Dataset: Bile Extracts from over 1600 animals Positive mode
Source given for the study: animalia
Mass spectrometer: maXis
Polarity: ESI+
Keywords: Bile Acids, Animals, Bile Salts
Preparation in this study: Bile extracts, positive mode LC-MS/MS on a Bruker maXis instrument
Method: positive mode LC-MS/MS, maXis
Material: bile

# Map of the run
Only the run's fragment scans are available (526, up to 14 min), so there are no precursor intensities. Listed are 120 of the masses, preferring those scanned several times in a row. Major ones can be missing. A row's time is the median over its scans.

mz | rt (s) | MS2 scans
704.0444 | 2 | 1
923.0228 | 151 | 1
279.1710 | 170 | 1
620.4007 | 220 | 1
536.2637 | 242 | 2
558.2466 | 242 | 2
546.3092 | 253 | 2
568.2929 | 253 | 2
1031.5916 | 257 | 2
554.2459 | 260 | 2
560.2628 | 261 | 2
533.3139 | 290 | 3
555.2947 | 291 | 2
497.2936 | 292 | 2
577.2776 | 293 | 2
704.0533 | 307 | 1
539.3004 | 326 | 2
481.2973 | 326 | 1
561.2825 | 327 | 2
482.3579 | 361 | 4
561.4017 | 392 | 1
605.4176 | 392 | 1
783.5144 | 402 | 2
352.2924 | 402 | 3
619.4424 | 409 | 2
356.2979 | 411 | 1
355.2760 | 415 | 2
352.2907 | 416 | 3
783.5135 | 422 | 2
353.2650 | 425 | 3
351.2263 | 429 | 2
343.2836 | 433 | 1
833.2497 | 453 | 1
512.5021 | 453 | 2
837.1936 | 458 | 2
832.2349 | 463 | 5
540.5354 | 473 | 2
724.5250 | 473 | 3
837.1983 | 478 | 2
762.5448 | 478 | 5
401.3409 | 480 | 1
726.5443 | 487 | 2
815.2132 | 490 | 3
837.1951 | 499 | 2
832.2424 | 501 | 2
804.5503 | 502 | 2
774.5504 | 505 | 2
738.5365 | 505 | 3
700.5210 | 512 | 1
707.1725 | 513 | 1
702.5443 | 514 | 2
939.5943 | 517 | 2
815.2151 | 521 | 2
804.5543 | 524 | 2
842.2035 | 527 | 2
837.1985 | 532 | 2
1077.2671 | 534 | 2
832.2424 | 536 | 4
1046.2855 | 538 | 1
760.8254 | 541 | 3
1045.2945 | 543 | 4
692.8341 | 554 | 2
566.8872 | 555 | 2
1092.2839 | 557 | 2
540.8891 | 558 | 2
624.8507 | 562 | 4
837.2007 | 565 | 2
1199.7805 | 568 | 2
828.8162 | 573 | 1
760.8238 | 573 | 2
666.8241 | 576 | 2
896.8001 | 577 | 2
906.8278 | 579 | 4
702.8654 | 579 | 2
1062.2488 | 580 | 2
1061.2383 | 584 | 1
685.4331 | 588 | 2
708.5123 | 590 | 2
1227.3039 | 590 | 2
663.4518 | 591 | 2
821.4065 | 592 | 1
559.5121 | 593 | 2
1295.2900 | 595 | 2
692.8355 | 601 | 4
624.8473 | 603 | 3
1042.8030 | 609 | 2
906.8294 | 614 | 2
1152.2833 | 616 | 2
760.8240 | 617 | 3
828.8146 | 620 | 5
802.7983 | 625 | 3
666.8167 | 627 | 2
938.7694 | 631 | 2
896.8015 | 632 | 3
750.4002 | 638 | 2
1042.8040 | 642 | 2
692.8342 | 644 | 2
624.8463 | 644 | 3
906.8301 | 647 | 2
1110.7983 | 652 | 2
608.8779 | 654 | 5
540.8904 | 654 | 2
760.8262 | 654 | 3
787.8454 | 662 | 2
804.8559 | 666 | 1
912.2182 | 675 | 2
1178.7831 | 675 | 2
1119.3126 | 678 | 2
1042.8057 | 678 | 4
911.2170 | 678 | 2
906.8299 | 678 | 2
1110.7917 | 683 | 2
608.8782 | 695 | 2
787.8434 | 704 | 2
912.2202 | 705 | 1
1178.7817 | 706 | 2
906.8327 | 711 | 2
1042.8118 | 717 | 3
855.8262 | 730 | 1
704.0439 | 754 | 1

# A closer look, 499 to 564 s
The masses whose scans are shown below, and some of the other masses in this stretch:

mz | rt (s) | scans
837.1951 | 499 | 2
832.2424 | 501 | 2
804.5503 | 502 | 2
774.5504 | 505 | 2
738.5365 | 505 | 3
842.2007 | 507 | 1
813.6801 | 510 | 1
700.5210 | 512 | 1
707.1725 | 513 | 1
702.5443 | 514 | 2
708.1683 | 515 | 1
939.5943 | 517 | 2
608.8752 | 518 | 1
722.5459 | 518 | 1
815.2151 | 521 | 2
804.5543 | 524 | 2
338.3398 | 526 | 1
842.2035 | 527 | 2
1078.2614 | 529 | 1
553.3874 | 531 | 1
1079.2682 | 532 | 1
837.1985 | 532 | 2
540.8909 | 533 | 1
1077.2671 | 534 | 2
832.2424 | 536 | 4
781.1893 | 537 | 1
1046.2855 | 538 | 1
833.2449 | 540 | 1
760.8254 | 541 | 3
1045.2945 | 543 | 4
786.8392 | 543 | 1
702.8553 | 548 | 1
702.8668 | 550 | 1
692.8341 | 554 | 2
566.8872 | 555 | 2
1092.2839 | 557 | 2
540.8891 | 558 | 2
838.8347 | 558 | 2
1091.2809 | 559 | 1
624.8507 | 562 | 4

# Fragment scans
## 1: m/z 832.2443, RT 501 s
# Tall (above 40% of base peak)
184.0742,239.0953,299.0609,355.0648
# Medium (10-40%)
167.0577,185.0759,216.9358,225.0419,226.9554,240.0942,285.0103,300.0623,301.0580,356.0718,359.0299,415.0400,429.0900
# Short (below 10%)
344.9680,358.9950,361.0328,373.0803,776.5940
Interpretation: Likely siloxane background ion.

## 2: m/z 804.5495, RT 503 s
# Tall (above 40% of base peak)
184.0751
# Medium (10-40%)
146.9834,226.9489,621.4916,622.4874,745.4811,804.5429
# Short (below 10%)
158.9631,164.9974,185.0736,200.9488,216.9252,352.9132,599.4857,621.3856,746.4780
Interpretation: Fragment formulas: 621.4916 C41H65O4+, 184.0751 C12H10NO+, 146.9834 C4H4O4P+. Probably PC 38:7, C46H78NO8P, as [M+H]+.

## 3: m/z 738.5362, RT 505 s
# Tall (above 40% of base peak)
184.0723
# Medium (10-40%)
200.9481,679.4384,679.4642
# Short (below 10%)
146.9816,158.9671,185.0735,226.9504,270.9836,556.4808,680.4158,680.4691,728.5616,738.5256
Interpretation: A weak lead: PC O-34:5, C42H76NO7P, [M+H]+. A better scan would help confirm this.

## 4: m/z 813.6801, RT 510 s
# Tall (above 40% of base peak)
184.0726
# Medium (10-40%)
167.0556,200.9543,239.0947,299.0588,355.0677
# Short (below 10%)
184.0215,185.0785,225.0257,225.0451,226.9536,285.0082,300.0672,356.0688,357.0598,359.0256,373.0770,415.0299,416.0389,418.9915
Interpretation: Lipid: SM 42:2;O2 (C47H93N2O6P, [M+H]+). Only the total of carbons and double bonds is known.

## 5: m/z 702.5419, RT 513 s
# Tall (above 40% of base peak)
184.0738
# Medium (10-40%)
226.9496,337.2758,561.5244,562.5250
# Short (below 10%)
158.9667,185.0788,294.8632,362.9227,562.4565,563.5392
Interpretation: Assigned product ions: 563.5392 C37H71O3+, 561.5244 C37H69O3+. The ion is C39H77NO7P+. Class: Glycerophospholipids.

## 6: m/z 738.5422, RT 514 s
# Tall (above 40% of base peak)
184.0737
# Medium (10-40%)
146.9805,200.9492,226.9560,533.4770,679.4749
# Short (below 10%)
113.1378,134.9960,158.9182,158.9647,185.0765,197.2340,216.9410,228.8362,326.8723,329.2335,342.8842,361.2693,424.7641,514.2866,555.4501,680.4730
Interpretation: Probably PC O-34:5, C42H76NO7P, as [M+H]+.

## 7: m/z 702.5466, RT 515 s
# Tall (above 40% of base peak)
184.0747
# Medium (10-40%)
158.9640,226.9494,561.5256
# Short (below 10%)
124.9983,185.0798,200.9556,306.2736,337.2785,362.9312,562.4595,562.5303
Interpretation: The ion is C39H77NO7P+. A better scan would help confirm this.

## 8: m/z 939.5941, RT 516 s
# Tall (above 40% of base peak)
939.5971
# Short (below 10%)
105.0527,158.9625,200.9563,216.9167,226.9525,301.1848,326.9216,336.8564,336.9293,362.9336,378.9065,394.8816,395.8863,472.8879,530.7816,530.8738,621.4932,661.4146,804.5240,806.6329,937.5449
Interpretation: Best ion formula, uncertain: C51H88O13P+. A better scan would help confirm this.

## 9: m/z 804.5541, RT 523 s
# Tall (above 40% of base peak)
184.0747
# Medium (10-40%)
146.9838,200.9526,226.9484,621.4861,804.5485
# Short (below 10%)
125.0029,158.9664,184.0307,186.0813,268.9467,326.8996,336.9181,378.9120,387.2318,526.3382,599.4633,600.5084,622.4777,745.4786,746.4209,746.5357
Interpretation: Lipid PC 38:7 (C46H78NO8P, [M+H]+); chains and positions are not fixed.

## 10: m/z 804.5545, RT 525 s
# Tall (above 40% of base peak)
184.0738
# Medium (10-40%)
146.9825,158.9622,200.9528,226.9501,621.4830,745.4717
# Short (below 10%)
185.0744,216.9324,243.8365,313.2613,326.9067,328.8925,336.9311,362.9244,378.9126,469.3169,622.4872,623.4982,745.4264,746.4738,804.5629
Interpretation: Ion C46H79NO8P+, likely [M+H]+ of C46H78NO8P; structure open. Class: Glycerophospholipids.

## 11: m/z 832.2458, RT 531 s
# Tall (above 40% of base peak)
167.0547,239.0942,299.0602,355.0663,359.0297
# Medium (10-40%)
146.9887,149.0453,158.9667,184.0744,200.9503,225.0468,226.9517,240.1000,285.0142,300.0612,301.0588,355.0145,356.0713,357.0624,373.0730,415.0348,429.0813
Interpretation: Likely siloxane background ion.

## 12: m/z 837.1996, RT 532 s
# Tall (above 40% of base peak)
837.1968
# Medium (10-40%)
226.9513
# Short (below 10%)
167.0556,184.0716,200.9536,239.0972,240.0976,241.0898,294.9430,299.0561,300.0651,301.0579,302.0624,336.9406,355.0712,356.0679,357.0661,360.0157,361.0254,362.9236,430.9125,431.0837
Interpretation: Likely siloxane background ion. A better scan would help confirm this.

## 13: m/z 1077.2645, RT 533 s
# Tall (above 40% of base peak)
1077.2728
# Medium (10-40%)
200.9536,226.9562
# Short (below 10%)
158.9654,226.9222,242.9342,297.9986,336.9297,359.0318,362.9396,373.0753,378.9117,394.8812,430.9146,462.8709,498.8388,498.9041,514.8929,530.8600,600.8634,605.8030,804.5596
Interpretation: Likely siloxane background ion. A better scan would help confirm this.

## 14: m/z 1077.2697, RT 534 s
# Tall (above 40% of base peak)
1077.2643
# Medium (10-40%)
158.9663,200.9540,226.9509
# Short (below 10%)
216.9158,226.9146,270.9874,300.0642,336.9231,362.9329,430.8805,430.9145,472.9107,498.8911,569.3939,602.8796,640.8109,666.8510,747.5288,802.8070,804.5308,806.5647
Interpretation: Likely siloxane background ion. A better scan would help confirm this.

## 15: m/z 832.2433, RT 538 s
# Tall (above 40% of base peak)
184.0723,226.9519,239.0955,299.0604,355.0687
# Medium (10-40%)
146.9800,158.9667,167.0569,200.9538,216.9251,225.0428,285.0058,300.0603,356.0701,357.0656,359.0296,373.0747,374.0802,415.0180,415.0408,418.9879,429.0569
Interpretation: Likely siloxane background ion. A better scan would help confirm this.

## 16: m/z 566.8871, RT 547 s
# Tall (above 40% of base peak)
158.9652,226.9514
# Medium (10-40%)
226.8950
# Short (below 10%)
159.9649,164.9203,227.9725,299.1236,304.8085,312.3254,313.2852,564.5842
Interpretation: Likely salt cluster ion.

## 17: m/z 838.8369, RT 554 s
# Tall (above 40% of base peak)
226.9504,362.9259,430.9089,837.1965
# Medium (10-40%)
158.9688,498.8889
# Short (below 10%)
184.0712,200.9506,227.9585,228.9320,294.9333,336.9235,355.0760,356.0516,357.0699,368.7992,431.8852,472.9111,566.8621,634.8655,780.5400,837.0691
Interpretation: Likely salt cluster ion. A better scan would help confirm this.

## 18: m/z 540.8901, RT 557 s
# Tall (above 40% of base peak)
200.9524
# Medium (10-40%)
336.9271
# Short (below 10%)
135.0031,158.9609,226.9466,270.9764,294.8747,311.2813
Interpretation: Likely inorganic or metal-containing ion.

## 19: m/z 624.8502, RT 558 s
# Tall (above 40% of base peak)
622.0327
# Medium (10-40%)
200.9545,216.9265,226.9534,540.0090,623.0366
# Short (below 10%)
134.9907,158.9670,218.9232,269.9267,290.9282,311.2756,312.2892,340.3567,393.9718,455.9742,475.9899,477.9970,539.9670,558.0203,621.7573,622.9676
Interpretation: Likely inorganic or metal-containing ion. A better scan would help confirm this.

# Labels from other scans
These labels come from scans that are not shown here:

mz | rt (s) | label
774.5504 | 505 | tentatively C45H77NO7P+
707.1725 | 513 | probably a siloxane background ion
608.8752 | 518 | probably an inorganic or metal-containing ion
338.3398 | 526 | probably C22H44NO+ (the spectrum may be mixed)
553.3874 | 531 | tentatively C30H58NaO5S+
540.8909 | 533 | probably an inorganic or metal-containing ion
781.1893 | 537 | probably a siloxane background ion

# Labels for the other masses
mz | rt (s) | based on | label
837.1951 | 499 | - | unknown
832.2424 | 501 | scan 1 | probably a siloxane background ion
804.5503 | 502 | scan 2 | likely PC 38:7, C46H78NO8P [M+H]+
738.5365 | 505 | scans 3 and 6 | likely PC O-34:5, C42H76NO7P [M+H]+
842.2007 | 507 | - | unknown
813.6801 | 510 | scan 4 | SM 42:2;O2, C47H93N2O6P [M+H]+
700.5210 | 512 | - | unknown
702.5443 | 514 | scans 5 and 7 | C39H77NO7P+
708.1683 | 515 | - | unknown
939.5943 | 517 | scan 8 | tentatively C51H88O13P+
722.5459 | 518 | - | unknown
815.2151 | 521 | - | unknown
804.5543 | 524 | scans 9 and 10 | PC 38:7, C46H78NO8P [M+H]+
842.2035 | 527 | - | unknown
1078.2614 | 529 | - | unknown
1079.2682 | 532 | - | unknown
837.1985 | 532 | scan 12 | probably a siloxane background ion
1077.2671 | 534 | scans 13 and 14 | probably a siloxane background ion
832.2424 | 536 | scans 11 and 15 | probably a siloxane background ion
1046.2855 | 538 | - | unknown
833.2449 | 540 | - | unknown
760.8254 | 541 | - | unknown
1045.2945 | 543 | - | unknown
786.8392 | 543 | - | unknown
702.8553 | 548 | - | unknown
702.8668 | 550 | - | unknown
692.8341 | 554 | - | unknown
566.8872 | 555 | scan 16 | probably a salt cluster ion
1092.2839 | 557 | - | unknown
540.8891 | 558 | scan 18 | probably an inorganic or metal-containing ion
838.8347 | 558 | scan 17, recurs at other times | probably a salt cluster ion (perhaps background, or a peak's tail)
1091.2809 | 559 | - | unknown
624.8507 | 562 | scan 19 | probably an inorganic or metal-containing ion